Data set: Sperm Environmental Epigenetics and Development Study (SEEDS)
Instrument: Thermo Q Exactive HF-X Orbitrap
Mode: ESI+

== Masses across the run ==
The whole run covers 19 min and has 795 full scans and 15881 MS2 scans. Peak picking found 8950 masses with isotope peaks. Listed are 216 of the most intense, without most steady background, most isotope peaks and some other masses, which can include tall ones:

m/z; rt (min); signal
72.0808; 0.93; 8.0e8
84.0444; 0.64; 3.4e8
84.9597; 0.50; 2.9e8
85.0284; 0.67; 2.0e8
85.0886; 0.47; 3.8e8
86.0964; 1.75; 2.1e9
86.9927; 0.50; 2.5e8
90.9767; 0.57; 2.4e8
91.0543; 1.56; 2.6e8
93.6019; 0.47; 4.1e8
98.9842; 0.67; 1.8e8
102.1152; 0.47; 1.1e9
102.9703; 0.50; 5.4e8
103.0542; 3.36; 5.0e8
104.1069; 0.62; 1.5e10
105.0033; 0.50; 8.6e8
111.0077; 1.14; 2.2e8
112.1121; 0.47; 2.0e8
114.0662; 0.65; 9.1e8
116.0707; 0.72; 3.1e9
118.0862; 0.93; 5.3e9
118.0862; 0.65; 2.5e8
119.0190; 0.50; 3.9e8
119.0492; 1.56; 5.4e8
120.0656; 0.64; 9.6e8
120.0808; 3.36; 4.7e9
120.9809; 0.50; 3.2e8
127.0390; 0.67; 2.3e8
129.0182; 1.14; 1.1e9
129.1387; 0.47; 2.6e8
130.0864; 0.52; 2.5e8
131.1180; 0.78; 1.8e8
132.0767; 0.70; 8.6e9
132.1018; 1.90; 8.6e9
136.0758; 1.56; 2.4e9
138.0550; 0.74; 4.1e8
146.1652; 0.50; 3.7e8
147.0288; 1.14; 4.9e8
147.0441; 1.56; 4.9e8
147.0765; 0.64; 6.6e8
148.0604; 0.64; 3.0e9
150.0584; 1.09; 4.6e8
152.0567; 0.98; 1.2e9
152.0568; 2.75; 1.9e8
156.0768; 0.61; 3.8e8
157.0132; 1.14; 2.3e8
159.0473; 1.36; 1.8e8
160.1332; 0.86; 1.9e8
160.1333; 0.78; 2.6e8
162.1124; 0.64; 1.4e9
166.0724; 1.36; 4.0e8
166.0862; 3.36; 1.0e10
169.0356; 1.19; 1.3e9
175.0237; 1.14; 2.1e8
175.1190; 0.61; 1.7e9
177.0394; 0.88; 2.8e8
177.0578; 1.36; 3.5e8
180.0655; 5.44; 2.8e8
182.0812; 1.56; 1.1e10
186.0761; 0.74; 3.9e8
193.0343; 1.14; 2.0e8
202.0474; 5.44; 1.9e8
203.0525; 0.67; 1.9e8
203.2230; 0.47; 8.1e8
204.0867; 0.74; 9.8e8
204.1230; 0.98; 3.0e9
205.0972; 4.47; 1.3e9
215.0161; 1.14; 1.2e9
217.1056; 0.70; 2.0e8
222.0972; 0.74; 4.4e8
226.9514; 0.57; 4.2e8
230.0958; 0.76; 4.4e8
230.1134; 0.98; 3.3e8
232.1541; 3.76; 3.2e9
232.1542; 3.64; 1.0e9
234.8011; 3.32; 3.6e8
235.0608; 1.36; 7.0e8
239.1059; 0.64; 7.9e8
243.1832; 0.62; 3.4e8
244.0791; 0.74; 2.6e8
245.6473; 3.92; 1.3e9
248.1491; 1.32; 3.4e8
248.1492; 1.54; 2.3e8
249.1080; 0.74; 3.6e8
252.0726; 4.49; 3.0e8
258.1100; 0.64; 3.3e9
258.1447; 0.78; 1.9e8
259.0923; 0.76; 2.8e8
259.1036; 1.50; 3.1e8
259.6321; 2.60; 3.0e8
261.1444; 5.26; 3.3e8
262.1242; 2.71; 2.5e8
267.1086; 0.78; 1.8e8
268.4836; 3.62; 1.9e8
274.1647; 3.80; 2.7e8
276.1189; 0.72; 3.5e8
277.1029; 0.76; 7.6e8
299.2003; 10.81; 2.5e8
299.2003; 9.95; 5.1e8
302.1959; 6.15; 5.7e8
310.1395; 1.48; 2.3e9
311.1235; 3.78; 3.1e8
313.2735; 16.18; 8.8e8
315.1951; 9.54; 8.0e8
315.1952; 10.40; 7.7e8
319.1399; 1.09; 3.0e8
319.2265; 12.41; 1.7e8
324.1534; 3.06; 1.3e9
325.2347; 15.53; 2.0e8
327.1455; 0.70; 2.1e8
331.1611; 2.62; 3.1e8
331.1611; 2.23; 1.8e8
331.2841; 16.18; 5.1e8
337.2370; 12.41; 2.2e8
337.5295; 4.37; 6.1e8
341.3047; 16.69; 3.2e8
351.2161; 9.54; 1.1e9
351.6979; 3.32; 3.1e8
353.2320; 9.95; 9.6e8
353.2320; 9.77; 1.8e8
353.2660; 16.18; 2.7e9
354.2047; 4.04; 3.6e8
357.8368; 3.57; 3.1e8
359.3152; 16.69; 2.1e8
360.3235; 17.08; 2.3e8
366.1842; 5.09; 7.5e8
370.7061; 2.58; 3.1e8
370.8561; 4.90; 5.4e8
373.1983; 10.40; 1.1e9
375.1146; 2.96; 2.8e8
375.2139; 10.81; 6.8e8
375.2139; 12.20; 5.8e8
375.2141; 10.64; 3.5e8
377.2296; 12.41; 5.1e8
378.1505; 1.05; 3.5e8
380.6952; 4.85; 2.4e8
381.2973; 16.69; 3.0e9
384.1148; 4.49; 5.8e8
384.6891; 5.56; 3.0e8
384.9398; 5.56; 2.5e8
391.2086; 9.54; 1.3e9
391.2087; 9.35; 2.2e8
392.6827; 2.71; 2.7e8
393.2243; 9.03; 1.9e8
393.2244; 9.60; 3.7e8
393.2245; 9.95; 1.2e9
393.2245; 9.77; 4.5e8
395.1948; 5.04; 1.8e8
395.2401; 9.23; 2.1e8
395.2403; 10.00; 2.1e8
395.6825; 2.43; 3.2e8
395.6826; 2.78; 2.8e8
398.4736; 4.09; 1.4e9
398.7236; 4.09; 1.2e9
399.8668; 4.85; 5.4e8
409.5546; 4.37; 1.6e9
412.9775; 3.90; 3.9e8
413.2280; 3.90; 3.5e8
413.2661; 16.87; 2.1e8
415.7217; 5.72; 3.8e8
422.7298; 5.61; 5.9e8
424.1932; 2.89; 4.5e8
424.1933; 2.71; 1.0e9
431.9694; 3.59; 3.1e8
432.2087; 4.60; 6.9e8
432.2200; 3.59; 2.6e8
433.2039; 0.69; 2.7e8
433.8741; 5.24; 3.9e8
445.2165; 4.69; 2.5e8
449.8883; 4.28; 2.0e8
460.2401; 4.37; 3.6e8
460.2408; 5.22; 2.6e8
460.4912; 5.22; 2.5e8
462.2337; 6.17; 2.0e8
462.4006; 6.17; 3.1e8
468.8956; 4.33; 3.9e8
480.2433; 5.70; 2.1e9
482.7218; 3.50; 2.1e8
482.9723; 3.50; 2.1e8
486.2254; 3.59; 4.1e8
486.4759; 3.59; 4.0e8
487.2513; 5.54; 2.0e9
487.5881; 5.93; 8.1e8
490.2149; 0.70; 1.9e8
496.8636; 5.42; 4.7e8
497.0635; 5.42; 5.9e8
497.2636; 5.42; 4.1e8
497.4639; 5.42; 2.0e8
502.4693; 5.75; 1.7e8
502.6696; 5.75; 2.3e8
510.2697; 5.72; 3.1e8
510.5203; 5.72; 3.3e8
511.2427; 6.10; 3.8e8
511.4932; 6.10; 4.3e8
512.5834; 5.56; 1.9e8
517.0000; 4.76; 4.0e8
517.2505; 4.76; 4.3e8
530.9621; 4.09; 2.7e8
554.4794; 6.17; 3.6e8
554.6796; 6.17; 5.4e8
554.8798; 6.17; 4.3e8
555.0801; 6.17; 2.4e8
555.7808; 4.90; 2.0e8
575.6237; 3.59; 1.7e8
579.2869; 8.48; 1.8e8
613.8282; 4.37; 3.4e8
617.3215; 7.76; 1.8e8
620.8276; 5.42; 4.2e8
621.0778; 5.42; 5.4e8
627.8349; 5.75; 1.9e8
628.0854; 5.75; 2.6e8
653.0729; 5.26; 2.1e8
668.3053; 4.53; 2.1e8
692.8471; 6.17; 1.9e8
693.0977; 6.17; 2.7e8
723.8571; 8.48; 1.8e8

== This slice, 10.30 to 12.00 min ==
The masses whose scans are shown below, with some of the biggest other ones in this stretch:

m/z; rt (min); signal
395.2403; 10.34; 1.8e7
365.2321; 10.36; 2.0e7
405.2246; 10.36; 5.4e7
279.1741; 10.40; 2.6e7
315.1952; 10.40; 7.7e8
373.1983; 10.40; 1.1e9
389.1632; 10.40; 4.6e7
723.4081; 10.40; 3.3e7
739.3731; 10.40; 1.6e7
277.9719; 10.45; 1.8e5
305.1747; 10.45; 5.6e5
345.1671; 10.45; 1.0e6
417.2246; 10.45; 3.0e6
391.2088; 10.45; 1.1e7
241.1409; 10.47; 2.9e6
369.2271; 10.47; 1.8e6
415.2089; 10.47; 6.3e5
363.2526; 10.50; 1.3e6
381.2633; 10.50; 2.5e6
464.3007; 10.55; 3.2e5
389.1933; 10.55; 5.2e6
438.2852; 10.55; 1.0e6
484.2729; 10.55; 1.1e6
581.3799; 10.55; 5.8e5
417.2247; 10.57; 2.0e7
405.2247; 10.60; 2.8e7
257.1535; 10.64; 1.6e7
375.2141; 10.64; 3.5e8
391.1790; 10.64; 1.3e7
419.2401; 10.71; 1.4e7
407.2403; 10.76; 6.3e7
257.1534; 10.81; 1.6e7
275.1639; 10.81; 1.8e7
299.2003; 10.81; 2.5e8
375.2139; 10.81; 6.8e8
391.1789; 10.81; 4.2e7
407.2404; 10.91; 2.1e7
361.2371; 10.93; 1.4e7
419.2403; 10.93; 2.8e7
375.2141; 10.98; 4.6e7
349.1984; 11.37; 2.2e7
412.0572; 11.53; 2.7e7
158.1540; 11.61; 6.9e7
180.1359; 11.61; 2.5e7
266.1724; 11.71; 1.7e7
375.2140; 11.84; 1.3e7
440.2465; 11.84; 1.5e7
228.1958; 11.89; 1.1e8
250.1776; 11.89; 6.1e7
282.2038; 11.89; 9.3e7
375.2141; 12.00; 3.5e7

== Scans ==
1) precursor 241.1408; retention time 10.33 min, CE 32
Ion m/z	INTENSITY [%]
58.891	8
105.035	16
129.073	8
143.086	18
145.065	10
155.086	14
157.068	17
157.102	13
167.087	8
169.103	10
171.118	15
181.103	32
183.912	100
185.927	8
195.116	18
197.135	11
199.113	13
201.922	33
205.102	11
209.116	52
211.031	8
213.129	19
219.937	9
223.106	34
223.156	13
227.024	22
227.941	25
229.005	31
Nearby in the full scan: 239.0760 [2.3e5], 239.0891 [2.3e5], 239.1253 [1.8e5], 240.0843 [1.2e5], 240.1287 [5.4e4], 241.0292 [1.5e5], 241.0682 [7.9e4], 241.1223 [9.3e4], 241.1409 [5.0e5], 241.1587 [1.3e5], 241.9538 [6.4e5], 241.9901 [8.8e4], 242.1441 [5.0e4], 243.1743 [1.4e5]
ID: Ion formula probably C17H19O+. The selected precursor is its M+2 isotope peak.

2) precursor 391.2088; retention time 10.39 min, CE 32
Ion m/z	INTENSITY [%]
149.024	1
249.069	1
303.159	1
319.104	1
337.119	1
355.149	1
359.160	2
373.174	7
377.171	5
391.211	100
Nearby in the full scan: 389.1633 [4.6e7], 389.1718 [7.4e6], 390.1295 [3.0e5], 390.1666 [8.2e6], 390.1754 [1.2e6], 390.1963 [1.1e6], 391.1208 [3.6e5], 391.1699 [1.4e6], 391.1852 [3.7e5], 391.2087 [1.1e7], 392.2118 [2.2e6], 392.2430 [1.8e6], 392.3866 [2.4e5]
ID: Ion formula probably C20H32NaO6+. A better scan would help confirm this.

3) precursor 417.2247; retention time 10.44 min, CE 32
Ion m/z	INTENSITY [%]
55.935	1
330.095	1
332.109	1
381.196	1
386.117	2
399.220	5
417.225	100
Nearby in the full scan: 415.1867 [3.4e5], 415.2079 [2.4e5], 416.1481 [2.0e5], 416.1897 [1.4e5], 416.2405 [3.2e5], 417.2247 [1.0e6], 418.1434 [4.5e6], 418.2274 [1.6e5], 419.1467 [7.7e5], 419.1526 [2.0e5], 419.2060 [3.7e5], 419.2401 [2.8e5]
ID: Ion formula probably C22H34NaO6+. A better scan would help confirm this.

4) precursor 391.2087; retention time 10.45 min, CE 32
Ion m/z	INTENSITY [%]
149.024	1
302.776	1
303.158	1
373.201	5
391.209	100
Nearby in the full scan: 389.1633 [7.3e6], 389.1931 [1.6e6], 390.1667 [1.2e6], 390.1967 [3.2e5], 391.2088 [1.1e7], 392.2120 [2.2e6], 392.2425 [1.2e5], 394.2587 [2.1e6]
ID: Ion formula C20H32NaO6+; adduct and structure open. A better scan would help confirm this.

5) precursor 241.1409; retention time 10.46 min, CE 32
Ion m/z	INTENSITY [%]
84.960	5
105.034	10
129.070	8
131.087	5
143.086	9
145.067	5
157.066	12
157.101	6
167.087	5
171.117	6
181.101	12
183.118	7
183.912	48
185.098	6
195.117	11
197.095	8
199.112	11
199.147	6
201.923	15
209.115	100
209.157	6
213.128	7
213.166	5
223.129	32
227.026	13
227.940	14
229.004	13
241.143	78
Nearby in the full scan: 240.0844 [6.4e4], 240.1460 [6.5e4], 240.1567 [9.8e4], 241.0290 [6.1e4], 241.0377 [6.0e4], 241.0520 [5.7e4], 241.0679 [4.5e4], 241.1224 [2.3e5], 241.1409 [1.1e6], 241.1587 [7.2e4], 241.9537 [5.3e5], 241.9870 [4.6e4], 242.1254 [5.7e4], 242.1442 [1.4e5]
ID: Precursor loses H2O to 223.129, CH4O to 209.115. Formula: undetermined. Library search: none.

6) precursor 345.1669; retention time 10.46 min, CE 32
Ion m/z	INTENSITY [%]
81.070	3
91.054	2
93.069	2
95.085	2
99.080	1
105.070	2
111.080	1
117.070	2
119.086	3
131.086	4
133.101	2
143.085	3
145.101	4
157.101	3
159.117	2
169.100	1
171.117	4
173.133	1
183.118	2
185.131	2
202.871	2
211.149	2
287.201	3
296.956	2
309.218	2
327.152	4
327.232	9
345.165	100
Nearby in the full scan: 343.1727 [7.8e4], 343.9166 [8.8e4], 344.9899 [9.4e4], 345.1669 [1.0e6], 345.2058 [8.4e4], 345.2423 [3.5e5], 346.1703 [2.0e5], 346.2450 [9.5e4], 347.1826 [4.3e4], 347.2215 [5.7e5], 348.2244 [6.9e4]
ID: Low-mass fragments fit 171.117 C13H15+, 157.101 C12H13+, 145.101 C11H13+, 131.086 C10H11+, 81.070 C6H9+. Formula: undetermined. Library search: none.

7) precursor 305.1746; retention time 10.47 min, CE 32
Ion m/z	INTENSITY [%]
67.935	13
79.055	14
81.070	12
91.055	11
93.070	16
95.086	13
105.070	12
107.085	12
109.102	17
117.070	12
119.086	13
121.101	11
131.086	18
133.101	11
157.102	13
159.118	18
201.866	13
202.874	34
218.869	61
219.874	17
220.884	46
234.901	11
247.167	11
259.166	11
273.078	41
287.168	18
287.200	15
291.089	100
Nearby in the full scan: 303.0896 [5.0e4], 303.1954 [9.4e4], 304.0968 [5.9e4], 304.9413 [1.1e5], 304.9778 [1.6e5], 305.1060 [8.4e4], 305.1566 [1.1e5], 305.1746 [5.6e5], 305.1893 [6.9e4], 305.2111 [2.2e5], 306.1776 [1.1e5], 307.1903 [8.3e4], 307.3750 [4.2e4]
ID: Fragments: 159.118 C12H15+, 157.102 C12H13+, 131.086 C10H11+, 109.102 C8H13+, 93.070 C7H9+, 79.055 C6H7+. Ion formula probably C18H25O4+. The spectrum may be mixed.

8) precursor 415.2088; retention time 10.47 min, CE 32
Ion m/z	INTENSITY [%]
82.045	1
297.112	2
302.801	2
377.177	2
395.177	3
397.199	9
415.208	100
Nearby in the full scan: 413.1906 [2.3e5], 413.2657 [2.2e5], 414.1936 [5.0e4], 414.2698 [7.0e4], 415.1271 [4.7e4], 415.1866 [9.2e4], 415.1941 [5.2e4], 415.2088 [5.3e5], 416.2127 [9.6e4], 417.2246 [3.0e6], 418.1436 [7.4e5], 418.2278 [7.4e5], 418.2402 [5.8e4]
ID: Precursor loses H2O to 397.199. Ion formula probably C22H32NaO6+. A better scan would help confirm this.

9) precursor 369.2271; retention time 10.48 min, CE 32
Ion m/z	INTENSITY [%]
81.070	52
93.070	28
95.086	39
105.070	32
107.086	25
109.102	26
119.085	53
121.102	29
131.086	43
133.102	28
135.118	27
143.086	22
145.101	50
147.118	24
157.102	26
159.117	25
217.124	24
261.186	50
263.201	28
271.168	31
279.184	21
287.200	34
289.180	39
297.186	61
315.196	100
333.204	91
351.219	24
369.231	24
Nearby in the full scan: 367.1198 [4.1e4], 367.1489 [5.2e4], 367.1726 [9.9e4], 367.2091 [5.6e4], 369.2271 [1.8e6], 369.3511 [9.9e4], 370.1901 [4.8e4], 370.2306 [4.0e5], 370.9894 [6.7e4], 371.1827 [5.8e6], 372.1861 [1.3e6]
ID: Precursor loses 3 H2O to 315.196. Likely formula C20H32O6 ([M+H]+, ion C20H33O6+).

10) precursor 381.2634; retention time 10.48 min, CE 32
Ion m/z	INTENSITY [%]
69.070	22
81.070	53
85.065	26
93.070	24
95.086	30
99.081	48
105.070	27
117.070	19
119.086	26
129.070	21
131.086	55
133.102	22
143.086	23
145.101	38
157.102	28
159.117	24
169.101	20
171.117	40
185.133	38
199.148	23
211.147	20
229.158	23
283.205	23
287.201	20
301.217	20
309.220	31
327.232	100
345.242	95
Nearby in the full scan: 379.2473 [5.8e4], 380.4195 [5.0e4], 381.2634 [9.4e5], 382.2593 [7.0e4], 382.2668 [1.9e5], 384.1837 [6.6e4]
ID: Assigned product ions: 345.242 C22H33O3+, 327.232 C22H31O2+, 171.117 C13H15+, 145.101 C11H13+, 131.086 C10H11+, 81.070 C6H9+. Level 3: related to the [M+H]+ ion of cholic acid, CC(CCC(=O)O)C1CCC2C3C(O)CC4CC(O)CCC4(C)C3CC(O)C12C, with -C2H4 (-28.0313 Da). Ion C22H37O5+, neutral C22H36O5. The formula is firmer than the structure.

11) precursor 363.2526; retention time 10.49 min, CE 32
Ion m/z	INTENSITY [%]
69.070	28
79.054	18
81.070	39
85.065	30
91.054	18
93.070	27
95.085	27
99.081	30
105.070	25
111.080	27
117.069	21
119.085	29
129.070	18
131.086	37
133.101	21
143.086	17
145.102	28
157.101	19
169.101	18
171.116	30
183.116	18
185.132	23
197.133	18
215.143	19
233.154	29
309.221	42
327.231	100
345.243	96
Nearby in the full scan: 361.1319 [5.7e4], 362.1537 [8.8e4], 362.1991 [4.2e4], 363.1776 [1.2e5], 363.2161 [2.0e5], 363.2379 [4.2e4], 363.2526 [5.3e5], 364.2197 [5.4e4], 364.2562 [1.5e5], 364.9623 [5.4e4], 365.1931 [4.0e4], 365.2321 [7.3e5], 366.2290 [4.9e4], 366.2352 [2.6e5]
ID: Elutes with scan 10, and together they fit one molecule, C22H36O5, as [M+H]+ there and [M+H-H2O]+ here. The ion is then C22H35O4+.

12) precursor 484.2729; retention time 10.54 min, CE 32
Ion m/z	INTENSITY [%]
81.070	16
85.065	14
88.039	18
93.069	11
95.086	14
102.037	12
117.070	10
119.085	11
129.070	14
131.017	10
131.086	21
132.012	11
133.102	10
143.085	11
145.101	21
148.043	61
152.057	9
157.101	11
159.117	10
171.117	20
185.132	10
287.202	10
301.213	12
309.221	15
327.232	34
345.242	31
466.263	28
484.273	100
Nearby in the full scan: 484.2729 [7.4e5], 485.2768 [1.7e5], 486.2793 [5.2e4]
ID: Assigned ions: 345.242 C22H33O3+, 327.232 C22H31O2+, 148.043 C5H10NO2S+. Ion formula C25H42NO6S+; adduct and structure open.

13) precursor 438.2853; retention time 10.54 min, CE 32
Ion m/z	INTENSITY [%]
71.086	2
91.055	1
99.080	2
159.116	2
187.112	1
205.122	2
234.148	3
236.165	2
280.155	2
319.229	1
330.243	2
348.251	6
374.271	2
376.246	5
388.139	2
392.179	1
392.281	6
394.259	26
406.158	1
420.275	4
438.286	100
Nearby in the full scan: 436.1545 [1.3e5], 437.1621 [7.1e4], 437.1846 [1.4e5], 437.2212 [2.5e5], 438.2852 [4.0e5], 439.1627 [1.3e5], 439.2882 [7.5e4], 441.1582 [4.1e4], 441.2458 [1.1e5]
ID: Fragment formulas: 420.275 C24H38NO5+, 394.259 C22H36NO5+, 392.281 C23H38NO4+, 236.165 C14H22NO2+. Ion formula C24H40NO6+; adduct and structure open. Likely class: Carboxylic acids and derivatives.

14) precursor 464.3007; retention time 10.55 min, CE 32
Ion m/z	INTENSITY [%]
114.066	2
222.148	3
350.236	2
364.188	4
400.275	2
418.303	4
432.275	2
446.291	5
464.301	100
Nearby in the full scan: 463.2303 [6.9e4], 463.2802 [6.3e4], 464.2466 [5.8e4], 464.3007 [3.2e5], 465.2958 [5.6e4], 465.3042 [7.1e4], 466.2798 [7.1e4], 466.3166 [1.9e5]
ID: Precursor loses H2O to 446.291, CH4O to 432.275. Ion formula C26H42NO6+; adduct and structure open. A better scan would help confirm this.

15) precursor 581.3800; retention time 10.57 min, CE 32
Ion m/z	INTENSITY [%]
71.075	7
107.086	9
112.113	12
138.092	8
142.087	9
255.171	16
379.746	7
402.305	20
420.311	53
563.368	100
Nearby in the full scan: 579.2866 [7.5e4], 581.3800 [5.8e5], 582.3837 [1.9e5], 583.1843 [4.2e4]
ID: Peaks explained: 563.368 C31H51N2O7+, 420.311 C25H42NO4+, 255.171 C13H23N2O3+, 142.087 C7H12NO2+, 112.113 C7H14N+, 107.086 C8H11+. Ion formula probably C31H53N2O8+.

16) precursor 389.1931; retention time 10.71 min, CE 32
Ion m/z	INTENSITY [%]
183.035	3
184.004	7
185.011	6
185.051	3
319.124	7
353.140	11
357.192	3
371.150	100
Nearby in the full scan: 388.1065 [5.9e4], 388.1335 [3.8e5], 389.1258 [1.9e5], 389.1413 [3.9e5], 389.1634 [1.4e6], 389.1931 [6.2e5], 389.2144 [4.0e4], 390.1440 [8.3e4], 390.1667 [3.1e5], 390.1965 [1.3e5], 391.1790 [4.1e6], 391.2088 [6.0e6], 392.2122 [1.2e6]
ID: Ion formula probably C20H30NaO6+. Another ion of the same compound would help confirm this. Some main peaks are unassigned, so the spectrum may be mixed. The spectrum may be mixed.

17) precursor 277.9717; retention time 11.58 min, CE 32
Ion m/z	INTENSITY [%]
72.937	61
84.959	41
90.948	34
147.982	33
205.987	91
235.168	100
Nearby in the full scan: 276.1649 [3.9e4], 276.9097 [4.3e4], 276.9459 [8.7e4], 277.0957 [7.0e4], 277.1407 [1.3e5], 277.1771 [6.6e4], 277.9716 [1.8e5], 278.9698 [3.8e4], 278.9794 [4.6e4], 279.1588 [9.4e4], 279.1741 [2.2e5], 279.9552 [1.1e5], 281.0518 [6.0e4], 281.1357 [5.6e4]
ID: Likely inorganic or metal-containing ion. A better scan would help confirm this.

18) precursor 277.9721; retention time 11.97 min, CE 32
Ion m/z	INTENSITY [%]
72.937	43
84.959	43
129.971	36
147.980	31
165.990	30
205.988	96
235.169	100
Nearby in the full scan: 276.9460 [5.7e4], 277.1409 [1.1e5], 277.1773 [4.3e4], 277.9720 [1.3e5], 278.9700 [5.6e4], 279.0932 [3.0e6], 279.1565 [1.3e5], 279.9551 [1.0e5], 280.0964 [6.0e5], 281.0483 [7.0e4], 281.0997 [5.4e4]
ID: Likely inorganic or metal-containing ion. A better scan would help confirm this.

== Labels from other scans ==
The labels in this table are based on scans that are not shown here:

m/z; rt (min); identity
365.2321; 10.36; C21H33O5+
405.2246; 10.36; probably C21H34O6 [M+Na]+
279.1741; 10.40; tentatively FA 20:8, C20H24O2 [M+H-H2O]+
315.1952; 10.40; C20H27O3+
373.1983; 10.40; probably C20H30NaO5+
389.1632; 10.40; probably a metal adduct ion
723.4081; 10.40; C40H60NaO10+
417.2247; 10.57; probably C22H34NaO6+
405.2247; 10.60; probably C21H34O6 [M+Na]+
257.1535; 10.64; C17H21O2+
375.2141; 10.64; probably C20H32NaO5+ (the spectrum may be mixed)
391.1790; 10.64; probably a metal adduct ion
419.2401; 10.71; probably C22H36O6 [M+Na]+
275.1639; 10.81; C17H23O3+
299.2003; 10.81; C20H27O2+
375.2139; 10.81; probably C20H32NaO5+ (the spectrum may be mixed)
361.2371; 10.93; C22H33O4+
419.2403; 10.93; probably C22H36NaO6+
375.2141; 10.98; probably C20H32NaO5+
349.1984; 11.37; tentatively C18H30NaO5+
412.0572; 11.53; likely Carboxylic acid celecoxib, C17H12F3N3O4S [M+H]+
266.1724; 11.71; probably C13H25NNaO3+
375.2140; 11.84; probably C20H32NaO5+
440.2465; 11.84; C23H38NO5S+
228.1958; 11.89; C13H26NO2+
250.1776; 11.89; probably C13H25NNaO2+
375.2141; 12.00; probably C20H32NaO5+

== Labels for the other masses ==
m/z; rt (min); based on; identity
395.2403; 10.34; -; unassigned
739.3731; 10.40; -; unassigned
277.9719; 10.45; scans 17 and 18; probably an inorganic or metal-containing ion
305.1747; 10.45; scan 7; tentatively C18H25O4+ (the spectrum may be mixed)
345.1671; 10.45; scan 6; unassigned
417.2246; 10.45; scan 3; tentatively C22H34NaO6+
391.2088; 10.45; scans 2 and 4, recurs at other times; tentatively C20H32NaO6+ (perhaps background, or a peak's tail)
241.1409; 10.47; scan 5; unassigned
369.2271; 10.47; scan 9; probably C20H32O6 [M+H]+
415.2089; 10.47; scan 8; tentatively C22H32NaO6+
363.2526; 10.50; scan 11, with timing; probably [M+H-H2O]+ of the molecule that gives 381.2633 (C22H36O5)
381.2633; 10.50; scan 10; probably C22H36O5 [M+H]+
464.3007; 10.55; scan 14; probably C26H42NO6+
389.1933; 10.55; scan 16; tentatively C20H30NaO6+ (the spectrum may be mixed)
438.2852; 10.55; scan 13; C24H40NO6+
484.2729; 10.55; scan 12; C25H42NO6S+
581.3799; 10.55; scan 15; tentatively C31H53N2O8+
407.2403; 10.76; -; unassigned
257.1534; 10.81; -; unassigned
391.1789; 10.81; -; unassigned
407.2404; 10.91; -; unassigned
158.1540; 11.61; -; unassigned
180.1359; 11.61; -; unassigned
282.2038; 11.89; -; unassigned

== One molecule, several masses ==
- At 10.50 min, 2 masses probably come from one molecule, C22H36O5: 381.2633 [M+H]+ and 363.2526 [M+H-H2O]+.